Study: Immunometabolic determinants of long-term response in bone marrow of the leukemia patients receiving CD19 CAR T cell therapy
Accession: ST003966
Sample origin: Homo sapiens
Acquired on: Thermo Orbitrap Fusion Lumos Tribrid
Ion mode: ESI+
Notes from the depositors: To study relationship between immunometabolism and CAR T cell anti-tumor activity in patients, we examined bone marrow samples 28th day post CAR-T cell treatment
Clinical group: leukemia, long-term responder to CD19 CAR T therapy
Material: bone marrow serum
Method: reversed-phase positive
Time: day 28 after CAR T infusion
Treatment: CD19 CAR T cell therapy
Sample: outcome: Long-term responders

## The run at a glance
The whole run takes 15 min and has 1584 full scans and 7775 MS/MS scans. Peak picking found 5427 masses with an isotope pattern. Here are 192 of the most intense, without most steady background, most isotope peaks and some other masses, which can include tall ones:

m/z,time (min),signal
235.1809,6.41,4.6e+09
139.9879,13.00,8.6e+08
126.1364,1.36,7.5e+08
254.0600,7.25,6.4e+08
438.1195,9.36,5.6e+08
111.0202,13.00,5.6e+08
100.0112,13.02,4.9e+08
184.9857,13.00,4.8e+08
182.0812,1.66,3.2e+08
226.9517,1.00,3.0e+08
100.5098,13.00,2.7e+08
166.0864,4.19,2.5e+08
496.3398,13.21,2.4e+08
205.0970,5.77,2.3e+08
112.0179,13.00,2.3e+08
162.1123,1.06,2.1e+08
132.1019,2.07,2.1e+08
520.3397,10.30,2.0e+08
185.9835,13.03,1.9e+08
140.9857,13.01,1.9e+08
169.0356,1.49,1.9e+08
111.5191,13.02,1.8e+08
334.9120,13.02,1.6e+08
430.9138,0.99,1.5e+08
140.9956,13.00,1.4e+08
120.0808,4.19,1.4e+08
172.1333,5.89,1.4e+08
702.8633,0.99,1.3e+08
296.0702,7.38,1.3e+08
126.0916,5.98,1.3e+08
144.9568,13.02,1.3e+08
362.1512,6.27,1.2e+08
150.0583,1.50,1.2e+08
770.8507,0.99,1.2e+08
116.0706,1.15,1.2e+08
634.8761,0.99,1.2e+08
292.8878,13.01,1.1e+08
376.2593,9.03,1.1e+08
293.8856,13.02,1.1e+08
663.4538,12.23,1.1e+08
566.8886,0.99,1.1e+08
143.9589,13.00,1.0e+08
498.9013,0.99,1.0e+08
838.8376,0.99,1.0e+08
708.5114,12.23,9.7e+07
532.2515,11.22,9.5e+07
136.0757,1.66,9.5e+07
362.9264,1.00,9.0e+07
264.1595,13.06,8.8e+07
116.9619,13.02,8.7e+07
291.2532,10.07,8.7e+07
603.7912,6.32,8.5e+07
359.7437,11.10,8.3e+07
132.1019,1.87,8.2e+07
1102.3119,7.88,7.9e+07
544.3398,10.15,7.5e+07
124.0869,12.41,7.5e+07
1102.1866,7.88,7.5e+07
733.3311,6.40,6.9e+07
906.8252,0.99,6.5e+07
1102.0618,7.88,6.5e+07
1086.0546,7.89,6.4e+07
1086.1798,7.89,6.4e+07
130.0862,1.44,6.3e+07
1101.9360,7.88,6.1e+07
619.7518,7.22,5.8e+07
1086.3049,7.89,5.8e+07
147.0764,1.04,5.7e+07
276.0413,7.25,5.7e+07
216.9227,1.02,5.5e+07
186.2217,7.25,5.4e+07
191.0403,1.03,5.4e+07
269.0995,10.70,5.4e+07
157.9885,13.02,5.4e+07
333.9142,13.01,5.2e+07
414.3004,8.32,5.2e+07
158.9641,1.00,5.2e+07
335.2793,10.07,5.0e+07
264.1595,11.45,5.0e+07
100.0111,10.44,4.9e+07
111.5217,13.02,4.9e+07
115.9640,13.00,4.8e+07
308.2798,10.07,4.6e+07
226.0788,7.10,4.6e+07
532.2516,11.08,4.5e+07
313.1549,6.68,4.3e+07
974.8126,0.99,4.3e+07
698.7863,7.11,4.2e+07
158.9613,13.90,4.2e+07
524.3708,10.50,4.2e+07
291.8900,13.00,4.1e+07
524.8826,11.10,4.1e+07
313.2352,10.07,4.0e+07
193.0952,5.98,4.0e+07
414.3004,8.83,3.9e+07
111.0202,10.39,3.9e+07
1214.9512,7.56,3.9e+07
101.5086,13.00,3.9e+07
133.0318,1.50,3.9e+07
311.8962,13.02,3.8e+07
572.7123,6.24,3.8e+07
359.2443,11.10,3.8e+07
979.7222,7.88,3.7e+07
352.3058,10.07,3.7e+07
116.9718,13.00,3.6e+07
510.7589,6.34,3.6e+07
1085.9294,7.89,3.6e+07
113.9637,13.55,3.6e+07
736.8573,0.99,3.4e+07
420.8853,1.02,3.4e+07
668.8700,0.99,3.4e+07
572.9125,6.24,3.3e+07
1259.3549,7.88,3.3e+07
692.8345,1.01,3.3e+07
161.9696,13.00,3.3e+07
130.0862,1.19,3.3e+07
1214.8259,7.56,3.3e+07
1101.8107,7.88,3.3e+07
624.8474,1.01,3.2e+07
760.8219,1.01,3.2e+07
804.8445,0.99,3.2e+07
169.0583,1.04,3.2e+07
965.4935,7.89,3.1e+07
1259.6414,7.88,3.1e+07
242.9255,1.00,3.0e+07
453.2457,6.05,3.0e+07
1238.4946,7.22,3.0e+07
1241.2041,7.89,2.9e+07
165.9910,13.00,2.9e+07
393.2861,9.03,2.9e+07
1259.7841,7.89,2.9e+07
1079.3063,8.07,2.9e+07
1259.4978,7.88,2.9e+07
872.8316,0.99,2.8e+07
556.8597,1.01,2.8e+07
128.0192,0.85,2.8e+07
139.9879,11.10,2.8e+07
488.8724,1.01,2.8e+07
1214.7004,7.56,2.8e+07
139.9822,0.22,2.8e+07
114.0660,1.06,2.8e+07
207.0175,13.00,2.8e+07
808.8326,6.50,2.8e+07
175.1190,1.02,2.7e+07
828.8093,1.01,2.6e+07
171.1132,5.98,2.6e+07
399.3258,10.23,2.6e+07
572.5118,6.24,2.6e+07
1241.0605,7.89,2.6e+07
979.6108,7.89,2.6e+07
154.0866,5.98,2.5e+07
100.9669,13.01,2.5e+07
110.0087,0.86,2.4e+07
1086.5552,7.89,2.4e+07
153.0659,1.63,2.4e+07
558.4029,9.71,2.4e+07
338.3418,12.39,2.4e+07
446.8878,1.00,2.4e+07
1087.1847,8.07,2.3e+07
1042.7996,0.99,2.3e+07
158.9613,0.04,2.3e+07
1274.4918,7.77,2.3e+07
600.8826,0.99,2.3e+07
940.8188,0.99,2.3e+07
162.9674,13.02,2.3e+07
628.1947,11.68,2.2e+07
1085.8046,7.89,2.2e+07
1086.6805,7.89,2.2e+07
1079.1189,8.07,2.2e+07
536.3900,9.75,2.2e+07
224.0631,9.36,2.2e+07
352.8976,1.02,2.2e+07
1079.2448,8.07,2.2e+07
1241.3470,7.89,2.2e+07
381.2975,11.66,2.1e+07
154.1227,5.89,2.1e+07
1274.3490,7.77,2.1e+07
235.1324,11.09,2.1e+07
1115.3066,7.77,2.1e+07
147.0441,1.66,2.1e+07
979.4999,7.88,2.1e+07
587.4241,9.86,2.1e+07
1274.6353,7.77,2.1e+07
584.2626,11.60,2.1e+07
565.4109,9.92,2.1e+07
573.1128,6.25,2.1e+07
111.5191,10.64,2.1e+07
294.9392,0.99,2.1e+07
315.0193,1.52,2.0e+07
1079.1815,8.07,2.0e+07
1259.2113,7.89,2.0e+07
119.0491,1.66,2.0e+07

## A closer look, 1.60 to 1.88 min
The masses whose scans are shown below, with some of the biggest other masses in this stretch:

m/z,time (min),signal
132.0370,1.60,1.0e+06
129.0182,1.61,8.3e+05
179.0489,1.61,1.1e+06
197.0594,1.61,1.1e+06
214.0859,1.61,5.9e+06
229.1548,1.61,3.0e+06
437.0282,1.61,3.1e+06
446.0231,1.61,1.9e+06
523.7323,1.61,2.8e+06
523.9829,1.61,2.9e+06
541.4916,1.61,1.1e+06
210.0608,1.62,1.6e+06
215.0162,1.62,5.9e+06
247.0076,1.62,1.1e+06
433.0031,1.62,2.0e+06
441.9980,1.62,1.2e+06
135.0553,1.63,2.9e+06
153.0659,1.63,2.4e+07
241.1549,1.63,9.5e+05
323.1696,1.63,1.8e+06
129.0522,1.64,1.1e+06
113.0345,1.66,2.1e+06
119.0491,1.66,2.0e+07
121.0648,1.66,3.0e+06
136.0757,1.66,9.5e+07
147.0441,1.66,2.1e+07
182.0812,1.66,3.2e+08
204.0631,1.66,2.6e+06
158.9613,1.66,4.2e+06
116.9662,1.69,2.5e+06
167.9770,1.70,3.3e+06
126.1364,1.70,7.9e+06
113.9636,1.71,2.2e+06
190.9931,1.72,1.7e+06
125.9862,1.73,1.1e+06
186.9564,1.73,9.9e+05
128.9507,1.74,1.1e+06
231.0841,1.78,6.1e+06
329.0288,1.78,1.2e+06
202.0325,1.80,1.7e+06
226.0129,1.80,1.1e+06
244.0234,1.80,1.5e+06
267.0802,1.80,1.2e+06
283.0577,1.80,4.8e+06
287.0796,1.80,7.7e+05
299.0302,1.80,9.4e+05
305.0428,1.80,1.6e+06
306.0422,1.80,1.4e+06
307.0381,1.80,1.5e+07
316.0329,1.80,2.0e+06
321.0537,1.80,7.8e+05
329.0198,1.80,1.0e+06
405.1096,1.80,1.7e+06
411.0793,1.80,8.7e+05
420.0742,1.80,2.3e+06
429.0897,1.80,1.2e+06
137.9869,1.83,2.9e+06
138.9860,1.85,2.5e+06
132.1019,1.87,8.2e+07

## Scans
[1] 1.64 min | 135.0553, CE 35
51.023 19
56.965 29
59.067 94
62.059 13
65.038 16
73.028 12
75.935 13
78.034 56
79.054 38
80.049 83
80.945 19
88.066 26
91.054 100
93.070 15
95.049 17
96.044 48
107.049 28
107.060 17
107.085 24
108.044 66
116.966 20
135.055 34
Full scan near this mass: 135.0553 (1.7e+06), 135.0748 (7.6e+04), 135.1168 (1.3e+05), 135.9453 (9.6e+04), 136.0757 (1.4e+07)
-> Likely formula C7H6N2O ([M+H]+, ion C7H7N2O+).

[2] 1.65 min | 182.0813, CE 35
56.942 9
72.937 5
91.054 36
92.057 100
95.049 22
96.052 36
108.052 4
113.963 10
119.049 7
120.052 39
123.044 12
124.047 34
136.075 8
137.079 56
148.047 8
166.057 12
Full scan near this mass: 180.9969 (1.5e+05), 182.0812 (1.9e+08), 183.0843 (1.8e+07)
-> Ion formula C9H12NO3+; adduct and structure open. Some main peaks are unassigned, so the spectrum may be mixed.

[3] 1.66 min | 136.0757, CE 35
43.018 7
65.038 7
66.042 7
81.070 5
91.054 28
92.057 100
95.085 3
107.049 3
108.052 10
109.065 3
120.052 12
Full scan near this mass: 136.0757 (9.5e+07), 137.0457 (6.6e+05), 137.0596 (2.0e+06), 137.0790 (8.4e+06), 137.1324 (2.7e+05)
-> Ion formula C8H10NO+; adduct and structure open. Possibly formed in the source. Some main peaks are unassigned, so the spectrum may be mixed.

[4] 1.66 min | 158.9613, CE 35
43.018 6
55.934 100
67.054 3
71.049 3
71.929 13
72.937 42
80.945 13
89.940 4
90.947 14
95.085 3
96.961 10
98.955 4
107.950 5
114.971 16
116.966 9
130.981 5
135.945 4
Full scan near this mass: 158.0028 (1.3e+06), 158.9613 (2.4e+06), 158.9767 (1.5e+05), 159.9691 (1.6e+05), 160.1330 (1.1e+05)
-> Reads as salt cluster ion. Estimated probability 0.80.

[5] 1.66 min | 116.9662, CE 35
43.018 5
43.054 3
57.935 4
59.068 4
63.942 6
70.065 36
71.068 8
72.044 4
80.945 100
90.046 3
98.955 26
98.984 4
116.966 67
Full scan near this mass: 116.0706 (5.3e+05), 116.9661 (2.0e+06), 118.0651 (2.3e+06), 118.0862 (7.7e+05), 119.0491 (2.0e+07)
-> Reads as inorganic or metal-containing ion. Estimated probability 0.80.

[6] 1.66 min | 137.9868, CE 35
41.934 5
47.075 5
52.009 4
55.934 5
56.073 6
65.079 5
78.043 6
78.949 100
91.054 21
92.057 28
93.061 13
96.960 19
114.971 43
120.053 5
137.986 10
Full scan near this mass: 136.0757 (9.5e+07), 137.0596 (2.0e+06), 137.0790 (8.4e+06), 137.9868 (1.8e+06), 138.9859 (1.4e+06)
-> Reads as inorganic or metal-containing ion. Estimated probability 0.80.

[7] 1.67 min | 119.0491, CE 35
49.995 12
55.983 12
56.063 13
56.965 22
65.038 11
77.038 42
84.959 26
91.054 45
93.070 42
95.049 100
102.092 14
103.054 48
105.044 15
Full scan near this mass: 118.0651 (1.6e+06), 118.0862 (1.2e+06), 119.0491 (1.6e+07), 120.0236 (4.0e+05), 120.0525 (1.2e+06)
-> Ion formula C8H7O+; adduct and structure open.

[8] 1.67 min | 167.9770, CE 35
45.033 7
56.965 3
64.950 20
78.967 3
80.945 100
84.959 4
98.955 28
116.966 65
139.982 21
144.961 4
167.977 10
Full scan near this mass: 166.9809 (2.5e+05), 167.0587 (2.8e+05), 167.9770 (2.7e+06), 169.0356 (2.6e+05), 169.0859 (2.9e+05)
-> Reads as inorganic or metal-containing ion. Estimated probability 0.80.

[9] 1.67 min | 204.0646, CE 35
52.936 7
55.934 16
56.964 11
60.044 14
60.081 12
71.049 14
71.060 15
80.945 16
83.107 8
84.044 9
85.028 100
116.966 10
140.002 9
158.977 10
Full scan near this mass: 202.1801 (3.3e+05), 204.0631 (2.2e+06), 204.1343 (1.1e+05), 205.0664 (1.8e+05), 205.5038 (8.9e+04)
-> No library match. No confident formula. Fragments with one fitting formula: 85.028 C4H5O2+, 84.044 C4H6NO+, 71.060 C3H7N2+, 71.049 C4H7O+, 60.081 C3H10N+, 60.044 C2H6NO+.

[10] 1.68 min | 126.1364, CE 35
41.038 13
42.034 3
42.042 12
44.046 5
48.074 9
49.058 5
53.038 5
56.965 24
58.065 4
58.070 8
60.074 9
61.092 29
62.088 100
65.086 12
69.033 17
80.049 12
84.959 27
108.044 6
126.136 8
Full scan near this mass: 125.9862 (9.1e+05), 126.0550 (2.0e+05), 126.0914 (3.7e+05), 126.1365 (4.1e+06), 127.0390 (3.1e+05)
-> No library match. No confident formula.

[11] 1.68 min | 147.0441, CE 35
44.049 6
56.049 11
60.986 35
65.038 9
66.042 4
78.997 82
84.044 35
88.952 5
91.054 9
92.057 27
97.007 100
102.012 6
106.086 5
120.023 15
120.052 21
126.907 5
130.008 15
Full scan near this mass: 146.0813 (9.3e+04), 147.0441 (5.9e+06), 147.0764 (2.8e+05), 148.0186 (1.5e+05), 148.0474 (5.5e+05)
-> Ion formula C9H7O2+; adduct and structure open. This scan alone may not settle the call. Some main peaks are unassigned, so the spectrum may be mixed.

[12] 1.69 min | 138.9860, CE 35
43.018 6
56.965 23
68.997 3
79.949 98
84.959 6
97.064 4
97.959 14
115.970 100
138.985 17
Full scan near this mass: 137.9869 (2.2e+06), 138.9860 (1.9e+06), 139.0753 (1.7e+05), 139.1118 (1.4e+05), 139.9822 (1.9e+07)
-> Reads as inorganic or metal-containing ion. Estimated probability 0.80.

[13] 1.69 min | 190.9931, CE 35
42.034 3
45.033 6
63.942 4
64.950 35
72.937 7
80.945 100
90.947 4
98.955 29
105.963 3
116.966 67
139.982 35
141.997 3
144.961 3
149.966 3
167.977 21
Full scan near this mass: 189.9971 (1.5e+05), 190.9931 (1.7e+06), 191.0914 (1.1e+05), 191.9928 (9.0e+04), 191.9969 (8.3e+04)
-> Reads as inorganic or metal-containing ion. Estimated probability 0.80.

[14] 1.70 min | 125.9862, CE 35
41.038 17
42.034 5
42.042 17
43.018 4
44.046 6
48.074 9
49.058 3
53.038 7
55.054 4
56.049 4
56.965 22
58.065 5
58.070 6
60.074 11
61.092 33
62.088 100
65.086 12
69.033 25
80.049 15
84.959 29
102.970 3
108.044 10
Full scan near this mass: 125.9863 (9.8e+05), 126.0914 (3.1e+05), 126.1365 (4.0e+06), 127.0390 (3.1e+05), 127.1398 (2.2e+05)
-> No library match. No confident formula. The spectrum may be mixed.

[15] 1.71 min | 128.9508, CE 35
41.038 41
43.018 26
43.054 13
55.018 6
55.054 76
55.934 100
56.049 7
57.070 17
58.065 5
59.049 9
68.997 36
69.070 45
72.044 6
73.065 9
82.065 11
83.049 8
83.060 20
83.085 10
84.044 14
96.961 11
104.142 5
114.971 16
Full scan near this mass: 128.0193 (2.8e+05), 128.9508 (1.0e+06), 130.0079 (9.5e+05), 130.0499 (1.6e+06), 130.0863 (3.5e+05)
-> Ion formula probably C2H3Cl2O2+. The call may need more than this one scan. Some main peaks are unassigned, so the spectrum may be mixed.

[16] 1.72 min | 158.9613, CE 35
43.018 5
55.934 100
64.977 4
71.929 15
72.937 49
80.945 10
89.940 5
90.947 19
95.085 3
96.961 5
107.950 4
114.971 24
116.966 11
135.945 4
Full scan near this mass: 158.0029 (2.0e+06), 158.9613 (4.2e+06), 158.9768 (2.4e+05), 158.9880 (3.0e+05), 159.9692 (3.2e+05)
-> Reads as salt cluster ion. Estimated probability 0.80.

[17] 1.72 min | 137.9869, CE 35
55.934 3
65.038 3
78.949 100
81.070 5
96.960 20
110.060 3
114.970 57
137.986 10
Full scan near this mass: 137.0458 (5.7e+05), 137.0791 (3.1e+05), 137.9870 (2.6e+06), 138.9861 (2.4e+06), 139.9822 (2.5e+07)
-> Reads as inorganic or metal-containing ion. This scan alone may not settle the call. Estimated probability 0.78.

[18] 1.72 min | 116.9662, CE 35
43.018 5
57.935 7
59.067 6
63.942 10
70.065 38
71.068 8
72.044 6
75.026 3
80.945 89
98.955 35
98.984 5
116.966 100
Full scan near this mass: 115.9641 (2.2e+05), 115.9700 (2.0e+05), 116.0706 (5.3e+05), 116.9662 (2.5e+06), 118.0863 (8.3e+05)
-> Reads as inorganic or metal-containing ion. Estimated probability 0.80.

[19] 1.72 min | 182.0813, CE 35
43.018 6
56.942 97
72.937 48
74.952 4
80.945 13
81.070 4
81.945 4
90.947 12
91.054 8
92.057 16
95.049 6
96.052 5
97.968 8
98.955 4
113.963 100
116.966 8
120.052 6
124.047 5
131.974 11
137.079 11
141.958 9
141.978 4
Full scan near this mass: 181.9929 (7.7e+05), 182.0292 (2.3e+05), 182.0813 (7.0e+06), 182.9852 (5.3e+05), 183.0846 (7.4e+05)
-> Ion formula probably C9H12NO3+. Some main peaks are unassigned, so the spectrum may be mixed.

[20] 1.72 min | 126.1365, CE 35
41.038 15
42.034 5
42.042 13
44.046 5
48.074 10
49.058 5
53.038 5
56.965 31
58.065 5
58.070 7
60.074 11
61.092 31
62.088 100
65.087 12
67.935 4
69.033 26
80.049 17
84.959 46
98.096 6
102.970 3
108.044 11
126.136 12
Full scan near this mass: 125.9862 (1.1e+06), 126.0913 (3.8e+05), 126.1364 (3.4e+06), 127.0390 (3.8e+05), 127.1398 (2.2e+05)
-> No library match. No confident formula.

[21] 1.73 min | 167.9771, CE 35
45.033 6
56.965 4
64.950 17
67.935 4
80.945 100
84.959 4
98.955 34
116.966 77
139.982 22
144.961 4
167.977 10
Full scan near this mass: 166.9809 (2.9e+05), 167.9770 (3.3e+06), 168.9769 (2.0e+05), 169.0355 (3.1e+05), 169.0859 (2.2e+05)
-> Reads as inorganic or metal-containing ion. Estimated probability 0.80.

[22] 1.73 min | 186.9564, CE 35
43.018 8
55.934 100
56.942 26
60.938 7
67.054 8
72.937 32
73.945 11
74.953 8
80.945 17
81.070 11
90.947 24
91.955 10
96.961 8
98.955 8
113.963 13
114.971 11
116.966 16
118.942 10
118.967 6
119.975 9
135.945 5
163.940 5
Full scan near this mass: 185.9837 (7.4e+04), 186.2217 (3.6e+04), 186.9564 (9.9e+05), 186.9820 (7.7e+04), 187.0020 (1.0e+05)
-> Reads as inorganic or metal-containing ion. Estimated probability 0.80.

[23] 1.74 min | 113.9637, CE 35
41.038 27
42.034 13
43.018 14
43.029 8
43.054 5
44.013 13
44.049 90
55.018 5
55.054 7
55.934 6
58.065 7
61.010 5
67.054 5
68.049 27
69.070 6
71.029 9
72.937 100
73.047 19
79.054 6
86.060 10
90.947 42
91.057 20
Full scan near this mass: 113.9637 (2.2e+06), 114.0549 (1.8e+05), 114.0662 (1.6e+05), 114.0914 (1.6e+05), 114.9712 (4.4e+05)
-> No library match. No confident formula.

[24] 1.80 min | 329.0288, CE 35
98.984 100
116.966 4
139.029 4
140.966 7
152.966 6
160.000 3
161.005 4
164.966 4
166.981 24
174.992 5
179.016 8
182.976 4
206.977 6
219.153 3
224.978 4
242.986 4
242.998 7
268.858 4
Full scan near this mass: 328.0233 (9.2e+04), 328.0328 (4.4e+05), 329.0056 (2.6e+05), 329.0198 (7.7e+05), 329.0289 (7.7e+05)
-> Reads as inorganic or metal-containing ion. Estimated probability 0.65. The spectrum may be mixed.

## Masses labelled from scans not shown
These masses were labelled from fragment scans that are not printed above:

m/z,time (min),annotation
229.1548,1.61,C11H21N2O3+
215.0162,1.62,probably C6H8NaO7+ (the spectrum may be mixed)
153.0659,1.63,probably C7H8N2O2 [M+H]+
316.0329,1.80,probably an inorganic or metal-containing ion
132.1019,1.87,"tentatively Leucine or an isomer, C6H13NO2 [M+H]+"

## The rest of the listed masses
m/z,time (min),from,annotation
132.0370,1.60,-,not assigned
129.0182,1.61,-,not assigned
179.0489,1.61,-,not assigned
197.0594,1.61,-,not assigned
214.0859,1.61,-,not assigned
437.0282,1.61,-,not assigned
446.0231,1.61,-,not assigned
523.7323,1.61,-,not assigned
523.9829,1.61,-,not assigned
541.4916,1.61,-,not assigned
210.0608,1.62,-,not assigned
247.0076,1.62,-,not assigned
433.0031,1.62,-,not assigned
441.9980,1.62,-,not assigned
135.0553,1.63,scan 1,probably C7H6N2O [M+H]+
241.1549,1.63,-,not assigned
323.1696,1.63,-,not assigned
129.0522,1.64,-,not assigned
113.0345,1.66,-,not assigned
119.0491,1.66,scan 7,probably C8H7O+
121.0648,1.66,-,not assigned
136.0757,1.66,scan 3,probably C8H10NO+ (the spectrum may be mixed)
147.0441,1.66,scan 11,probably C9H7O2+ (the spectrum may be mixed)
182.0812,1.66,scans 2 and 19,probably C9H12NO3+ (the spectrum may be mixed)
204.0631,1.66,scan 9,not assigned
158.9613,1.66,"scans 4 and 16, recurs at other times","probably a salt cluster ion (perhaps background, or a peak's tail)"
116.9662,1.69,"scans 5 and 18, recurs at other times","probably an inorganic or metal-containing ion (perhaps background, or a peak's tail)"
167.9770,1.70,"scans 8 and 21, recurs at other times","probably an inorganic or metal-containing ion (perhaps background, or a peak's tail)"
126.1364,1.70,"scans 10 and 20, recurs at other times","not assigned (perhaps background, or a peak's tail)"
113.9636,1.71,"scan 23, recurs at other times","not assigned (perhaps background, or a peak's tail)"
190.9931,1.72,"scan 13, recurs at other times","probably an inorganic or metal-containing ion (perhaps background, or a peak's tail)"
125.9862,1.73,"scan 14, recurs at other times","not assigned (perhaps background, or a peak's tail)"
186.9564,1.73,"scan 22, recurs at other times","probably an inorganic or metal-containing ion (perhaps background, or a peak's tail)"
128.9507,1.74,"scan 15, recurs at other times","tentatively C2H3Cl2O2+ (the spectrum may be mixed) (perhaps background, or a peak's tail)"
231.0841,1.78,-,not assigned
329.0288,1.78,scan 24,probably an inorganic or metal-containing ion
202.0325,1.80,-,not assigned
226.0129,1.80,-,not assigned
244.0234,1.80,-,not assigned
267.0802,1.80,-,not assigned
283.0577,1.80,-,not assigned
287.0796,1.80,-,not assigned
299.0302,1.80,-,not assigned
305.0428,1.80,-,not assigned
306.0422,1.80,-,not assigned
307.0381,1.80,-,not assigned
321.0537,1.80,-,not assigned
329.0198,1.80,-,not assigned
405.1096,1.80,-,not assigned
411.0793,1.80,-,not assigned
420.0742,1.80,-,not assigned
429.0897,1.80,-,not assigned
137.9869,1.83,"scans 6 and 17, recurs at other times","probably an inorganic or metal-containing ion (perhaps background, or a peak's tail)"
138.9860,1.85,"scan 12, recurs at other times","probably an inorganic or metal-containing ion (perhaps background, or a peak's tail)"